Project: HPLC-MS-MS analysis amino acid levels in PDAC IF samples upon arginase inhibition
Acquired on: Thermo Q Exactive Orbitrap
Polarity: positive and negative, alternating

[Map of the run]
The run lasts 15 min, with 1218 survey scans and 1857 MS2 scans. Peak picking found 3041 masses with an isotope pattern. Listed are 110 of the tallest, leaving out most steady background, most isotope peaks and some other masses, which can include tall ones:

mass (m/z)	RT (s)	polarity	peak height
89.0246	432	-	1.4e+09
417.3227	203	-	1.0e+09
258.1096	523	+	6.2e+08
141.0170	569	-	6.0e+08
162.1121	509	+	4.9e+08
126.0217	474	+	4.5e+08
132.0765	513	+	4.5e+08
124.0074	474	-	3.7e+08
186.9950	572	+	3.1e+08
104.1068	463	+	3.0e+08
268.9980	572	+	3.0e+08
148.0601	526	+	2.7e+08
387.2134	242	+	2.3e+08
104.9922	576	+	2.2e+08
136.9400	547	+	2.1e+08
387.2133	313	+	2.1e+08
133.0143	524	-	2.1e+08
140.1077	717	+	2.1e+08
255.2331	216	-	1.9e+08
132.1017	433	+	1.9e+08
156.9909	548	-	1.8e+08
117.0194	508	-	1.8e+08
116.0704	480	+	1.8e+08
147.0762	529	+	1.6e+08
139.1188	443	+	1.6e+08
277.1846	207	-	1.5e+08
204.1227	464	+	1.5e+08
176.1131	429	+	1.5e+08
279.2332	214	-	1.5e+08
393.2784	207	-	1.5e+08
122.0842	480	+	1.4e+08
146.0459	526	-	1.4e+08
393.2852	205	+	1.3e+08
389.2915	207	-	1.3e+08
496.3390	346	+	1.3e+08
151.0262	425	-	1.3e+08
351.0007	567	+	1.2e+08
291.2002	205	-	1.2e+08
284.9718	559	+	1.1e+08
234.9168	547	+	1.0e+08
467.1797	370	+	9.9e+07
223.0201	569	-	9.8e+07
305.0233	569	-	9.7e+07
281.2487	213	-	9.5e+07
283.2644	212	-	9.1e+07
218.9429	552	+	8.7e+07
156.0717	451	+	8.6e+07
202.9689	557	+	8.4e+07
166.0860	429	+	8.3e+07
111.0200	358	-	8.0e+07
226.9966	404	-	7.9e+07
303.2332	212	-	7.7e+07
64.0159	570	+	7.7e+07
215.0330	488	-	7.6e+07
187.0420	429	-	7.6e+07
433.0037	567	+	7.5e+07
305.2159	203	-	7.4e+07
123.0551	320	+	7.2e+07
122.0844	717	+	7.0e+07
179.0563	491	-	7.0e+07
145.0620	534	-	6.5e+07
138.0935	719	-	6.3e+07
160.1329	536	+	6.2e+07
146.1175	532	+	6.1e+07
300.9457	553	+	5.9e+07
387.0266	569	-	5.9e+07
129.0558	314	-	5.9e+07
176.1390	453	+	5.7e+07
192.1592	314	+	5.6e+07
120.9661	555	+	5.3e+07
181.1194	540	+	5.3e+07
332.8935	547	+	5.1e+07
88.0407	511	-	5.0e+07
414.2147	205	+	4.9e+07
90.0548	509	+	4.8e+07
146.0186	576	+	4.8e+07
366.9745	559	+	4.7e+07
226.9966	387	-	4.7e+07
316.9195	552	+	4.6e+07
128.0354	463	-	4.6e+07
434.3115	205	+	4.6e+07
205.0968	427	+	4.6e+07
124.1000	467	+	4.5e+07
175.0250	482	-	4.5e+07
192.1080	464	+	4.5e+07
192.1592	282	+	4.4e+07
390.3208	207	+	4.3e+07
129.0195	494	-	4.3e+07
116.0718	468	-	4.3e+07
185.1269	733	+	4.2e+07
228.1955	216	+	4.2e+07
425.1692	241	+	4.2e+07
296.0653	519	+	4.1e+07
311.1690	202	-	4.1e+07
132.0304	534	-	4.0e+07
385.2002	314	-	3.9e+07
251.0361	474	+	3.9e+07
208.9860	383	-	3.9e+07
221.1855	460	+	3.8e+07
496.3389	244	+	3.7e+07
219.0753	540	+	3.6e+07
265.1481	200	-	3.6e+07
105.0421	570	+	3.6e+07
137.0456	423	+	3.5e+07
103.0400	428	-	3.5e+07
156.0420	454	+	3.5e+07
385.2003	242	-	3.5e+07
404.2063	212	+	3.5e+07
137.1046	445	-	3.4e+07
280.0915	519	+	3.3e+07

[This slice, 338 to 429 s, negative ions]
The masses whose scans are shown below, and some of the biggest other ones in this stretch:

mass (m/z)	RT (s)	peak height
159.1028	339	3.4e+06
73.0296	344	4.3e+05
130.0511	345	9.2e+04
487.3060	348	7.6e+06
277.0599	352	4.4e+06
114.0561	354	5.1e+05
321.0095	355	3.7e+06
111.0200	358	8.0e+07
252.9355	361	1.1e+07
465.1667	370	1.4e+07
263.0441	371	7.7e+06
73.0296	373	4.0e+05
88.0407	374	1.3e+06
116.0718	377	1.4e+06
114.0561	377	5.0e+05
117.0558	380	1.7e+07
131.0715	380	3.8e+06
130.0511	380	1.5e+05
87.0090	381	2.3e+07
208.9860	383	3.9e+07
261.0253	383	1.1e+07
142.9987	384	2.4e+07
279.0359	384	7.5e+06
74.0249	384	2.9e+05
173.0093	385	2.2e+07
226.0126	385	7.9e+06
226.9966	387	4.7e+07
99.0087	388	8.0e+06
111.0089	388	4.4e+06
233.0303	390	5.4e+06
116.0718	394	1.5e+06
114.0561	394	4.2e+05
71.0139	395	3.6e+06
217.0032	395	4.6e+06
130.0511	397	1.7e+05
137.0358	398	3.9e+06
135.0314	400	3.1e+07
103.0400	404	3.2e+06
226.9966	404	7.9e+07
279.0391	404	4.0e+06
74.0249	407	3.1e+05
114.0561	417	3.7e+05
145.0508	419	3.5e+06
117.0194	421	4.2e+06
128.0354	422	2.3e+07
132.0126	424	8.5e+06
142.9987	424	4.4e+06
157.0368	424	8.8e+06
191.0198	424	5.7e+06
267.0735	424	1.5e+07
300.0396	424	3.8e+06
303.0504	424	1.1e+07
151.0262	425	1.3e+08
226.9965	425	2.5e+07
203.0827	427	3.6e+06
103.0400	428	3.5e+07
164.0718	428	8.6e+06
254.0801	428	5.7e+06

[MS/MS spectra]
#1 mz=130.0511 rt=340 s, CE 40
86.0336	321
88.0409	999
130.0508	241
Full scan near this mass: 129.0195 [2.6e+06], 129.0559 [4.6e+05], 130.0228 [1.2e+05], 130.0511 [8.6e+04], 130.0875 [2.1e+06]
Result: Composition C5H8NO3-; not identified further. This scan alone may not settle the call. (p = 0.98) The spectrum may be mixed.
Peak assignments:
  m/z 130.0508 C5H8NO3- (precursor)
  m/z 88.0409 C3H6NO2- (loss of C2H2O)

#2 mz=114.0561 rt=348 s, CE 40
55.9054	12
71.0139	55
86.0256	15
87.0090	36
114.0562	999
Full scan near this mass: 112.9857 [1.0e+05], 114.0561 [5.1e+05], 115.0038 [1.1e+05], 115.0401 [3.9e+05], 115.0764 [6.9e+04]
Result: Tentative composition C5H8NO2-. (p = 0.52).
Peak assignments:
  m/z 114.0562 C5H8NO2- (precursor)
  m/z 86.0256 C3H4NO2- (loss of C2H4)
  m/z 71.0139 C3H3O2- (loss of C2H5N)

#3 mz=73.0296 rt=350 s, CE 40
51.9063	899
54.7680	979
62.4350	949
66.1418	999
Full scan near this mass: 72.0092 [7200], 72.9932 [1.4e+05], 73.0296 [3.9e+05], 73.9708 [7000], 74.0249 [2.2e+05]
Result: Tentative composition C3H5O2-. Possibly formed in the source. Much of the strong signal is not assigned to this ion.

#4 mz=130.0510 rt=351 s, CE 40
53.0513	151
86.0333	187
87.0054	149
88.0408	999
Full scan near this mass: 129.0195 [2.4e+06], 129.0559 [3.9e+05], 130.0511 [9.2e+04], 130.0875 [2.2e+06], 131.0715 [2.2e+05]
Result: Tentative composition C5H8NO3-. (p = 0.76) The spectrum may be mixed.
Peak assignments:
  m/z 88.0408 C3H6NO2- (loss of C2H2O)

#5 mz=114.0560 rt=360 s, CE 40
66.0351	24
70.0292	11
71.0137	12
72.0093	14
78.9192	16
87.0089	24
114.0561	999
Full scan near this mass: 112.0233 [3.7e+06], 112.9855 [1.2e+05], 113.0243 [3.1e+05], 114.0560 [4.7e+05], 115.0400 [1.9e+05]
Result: Tentative composition C5H8NO2-. (p = 0.86).
Peak assignments:
  m/z 114.0561 C5H8NO2- (precursor)
  m/z 72.0093 C2H2NO2- (loss of C3H6)
  m/z 71.0137 C3H3O2- (loss of C2H5N)
  m/z 70.0292 C3H4NO- (loss of C2H4O)
  m/z 66.0351 C4H4N- (loss of CH4O2)

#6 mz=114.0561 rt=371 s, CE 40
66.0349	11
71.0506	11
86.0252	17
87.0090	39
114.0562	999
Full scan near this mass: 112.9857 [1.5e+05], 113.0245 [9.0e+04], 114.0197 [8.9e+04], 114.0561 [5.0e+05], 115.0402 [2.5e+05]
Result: Composition C5H8NO2-; not identified further. (p = 0.94).
Peak assignments:
  m/z 114.0562 C5H8NO2- (precursor)
  m/z 86.0252 C3H4NO2- (loss of C2H4)
  m/z 71.0506 C4H7O- (loss of HNCO)
  m/z 66.0349 C4H4N- (loss of CH4O2)

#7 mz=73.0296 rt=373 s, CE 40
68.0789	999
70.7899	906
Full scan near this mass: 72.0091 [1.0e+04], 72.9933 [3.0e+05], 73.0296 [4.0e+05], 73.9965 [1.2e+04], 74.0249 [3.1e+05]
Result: Tentative composition C3H5O2-. Possibly formed in the source. Much of the strong signal is not assigned to this ion.

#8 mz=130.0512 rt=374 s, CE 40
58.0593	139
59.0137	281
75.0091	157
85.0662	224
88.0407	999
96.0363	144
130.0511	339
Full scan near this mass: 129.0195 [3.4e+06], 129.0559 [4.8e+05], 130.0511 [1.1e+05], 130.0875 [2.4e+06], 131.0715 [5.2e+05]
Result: Tentative composition C5H8NO3-. (p = 0.85) The spectrum may be mixed.
Peak assignments:
  m/z 130.0511 C5H8NO3- (precursor)
  m/z 88.0407 C3H6NO2- (loss of C2H2O)
  m/z 75.0091 C2H3O3- (loss of C3H5N)
  m/z 59.0137 C2H3O2- (loss of C3H5NO)

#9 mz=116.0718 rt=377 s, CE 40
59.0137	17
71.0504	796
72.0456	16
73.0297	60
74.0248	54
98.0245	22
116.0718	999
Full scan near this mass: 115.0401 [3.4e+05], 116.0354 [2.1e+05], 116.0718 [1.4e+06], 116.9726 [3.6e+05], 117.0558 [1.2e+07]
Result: Composition C5H10NO2-; not identified further. (p = 1.00).
Peak assignments:
  m/z 116.0718 C5H10NO2- (precursor)
  m/z 74.0248 C2H4NO2- (loss of C3H6)
  m/z 73.0297 C3H5O2- (loss of C2H5N)
  m/z 71.0504 C4H7O- (loss of CH3NO)

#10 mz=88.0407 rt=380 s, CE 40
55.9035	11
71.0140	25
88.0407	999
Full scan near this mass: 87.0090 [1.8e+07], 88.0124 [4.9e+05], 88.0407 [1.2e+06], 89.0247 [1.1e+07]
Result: Tentative composition C3H6NO2-. (p = 0.73).
Ranked candidates for C3H7NO2 [M-H]-:
  Alanine, CC(N)C(=O)O, p=0.07
  Lactamide, CC(O)C(N)=O, p=0.04
  none of these, p=0.89
Peak assignments:
  m/z 88.0407 C3H6NO2- (precursor)
  m/z 71.0140 C3H3O2- (loss of NH3)

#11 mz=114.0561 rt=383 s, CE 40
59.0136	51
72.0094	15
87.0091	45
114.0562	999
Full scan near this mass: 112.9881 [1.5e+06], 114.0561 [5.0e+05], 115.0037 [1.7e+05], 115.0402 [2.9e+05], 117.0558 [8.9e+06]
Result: Tentative composition C5H8NO2-. (p = 0.83).
Peak assignments:
  m/z 114.0562 C5H8NO2- (precursor)
  m/z 72.0094 C2H2NO2- (loss of C3H6)
  m/z 59.0136 C2H3O2- (loss of C3H5N)

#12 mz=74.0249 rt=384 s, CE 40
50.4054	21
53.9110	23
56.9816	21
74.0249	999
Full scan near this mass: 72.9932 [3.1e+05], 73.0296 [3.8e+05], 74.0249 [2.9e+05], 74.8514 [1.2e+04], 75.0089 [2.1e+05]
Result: Composition C2H4NO2-; not identified further. Possibly formed in the source.

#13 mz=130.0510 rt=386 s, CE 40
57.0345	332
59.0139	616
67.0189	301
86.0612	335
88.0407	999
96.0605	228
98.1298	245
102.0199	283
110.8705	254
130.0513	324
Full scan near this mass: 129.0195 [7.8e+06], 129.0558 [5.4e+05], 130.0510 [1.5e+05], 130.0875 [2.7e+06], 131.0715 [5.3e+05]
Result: Tentative composition C5H8NO3-. (p = 0.87) The spectrum may be mixed.
Peak assignments:
  m/z 130.0513 C5H8NO3- (precursor)
  m/z 102.0199 C3H4NO3- (loss of C2H4)
  m/z 88.0407 C3H6NO2- (loss of C2H2O)
  m/z 86.0612 C4H8NO- (loss of CO2)
  m/z 67.0189 C4H3O- (loss of CH5NO2)
  m/z 59.0139 C2H3O2- (loss of C3H5NO)
  m/z 57.0345 C3H5O- (loss of C2H3NO2)

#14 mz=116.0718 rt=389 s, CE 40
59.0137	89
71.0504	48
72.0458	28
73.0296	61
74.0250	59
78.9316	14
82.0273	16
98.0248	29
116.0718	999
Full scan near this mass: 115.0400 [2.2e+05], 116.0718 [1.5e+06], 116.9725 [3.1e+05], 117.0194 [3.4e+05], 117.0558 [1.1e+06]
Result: Composition C5H10NO2-; not identified further. (p = 1.00).
Peak assignments:
  m/z 116.0718 C5H10NO2- (precursor)
  m/z 74.0250 C2H4NO2- (loss of C3H6)
  m/z 73.0296 C3H5O2- (loss of C2H5N)
  m/z 72.0458 C3H6NO- (loss of C2H4O)
  m/z 71.0504 C4H7O- (loss of CH3NO)
  m/z 59.0137 C2H3O2- (loss of C3H7N)

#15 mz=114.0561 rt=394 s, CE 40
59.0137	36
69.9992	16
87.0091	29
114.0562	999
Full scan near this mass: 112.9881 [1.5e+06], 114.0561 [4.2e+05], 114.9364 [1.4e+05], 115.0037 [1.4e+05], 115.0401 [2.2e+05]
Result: Composition C5H8NO2-; not identified further. This scan alone may not settle the call.

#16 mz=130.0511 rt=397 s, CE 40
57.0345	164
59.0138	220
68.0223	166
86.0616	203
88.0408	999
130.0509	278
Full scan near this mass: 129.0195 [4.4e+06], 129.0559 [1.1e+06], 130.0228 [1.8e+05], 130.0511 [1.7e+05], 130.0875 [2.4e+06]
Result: Composition C5H8NO3-; not identified further. (p = 1.00).
Peak assignments:
  m/z 130.0509 C5H8NO3- (precursor)
  m/z 88.0408 C3H6NO2- (loss of C2H2O)
  m/z 86.0616 C4H8NO- (loss of CO2)
  m/z 59.0138 C2H3O2- (loss of C3H5NO)
  m/z 57.0345 C3H5O- (loss of C2H3NO2)

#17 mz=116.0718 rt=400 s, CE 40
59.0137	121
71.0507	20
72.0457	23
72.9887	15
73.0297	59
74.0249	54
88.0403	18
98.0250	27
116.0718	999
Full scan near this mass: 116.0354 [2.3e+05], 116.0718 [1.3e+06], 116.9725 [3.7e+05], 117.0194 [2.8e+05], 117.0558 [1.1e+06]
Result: Composition C5H10NO2-; not identified further. (p = 1.00).
Peak assignments:
  m/z 116.0718 C5H10NO2- (precursor)
  m/z 88.0403 C3H6NO2- (loss of C2H4)
  m/z 74.0249 C2H4NO2- (loss of C3H6)
  m/z 73.0297 C3H5O2- (loss of C2H5N)
  m/z 72.0457 C3H6NO- (loss of C2H4O)
  m/z 71.0507 C4H7O- (loss of CH3NO)
  m/z 59.0137 C2H3O2- (loss of C3H7N)

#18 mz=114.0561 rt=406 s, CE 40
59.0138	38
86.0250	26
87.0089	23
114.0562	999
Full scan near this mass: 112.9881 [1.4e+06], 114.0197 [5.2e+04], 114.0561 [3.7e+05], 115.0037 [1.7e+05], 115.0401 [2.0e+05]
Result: Likely formula C5H9NO2 ([M-H]-, ion C5H8NO2-). (p = 0.95).
Ranked candidates for C5H9NO2 [M-H]-:
  Proline, O=C(O)C1CCCN1, p=0.49
  none of these, p=0.51
Peak assignments:
  m/z 114.0562 C5H8NO2- (precursor)
  m/z 86.0250 C3H4NO2- (loss of C2H4)
  m/z 59.0138 C2H3O2- (loss of C3H5N)

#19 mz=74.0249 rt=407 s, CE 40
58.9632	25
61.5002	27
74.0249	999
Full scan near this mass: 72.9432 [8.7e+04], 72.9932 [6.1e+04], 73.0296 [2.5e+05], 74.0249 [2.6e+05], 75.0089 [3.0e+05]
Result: Composition C2H4NO2-; not identified further. Possibly formed in the source.

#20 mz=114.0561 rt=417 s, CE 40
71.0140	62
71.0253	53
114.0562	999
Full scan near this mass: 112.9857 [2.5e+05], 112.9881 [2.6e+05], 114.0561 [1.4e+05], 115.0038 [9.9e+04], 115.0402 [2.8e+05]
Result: Tentative composition C5H8NO2-. (p = 0.76).
Peak assignments:
  m/z 114.0562 C5H8NO2- (precursor)
  m/z 71.0140 C3H3O2- (loss of C2H5N)

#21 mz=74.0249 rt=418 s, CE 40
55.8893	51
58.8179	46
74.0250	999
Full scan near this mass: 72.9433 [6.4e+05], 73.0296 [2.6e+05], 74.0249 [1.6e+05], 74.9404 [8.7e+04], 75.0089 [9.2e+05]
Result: Composition C2H4NO2-; not identified further. Possibly formed in the source.

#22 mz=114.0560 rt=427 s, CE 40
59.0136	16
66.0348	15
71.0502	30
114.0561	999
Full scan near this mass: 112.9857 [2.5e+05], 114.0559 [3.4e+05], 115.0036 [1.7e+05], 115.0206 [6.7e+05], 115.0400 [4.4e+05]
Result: Likely formula C5H9NO2 ([M-H]-, ion C5H8NO2-). (p = 0.85).
Peak assignments:
  m/z 114.0561 C5H8NO2- (precursor)
  m/z 71.0502 C4H7O- (loss of HNCO)
  m/z 66.0348 C4H4N- (loss of CH4O2)
  m/z 59.0136 C2H3O2- (loss of C3H5N)

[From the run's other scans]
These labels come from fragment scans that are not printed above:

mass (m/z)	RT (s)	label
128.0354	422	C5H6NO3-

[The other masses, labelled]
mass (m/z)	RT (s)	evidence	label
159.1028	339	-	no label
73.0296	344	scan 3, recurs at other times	tentatively C3H5O2- (the spectrum may be mixed) (perhaps background, or a peak's tail)
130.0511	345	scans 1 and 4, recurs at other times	probably C5H8NO3- (the spectrum may be mixed) (perhaps background, or a peak's tail)
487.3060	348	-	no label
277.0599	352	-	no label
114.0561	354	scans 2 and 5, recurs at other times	tentatively C5H8NO2- (perhaps background, or a peak's tail)
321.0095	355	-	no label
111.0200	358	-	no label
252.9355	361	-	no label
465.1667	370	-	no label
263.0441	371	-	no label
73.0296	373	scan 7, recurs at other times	tentatively C3H5O2- (the spectrum may be mixed) (perhaps background, or a peak's tail)
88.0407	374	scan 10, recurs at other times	tentatively C3H6NO2- (perhaps background, or a peak's tail)
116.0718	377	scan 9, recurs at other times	C5H10NO2- (perhaps background, or a peak's tail)
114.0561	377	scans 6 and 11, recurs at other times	C5H8NO2- (perhaps background, or a peak's tail)
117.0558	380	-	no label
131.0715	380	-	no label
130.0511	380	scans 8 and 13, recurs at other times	tentatively C5H8NO3- (the spectrum may be mixed) (perhaps background, or a peak's tail)
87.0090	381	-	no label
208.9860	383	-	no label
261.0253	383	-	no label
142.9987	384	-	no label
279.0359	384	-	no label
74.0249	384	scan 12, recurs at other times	probably C2H4NO2- (perhaps background, or a peak's tail)
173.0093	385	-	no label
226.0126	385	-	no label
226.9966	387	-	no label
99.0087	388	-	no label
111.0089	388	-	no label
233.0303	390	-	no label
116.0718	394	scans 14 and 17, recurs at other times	C5H10NO2- (perhaps background, or a peak's tail)
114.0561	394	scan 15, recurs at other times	probably C5H8NO2- (perhaps background, or a peak's tail)
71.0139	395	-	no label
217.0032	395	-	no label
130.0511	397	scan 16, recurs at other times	C5H8NO3- (perhaps background, or a peak's tail)
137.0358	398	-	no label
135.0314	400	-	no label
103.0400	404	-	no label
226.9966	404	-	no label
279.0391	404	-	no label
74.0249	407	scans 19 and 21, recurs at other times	probably C2H4NO2- (perhaps background, or a peak's tail)
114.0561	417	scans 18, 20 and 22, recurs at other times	probably C5H9NO2 [M-H]- (perhaps background, or a peak's tail)
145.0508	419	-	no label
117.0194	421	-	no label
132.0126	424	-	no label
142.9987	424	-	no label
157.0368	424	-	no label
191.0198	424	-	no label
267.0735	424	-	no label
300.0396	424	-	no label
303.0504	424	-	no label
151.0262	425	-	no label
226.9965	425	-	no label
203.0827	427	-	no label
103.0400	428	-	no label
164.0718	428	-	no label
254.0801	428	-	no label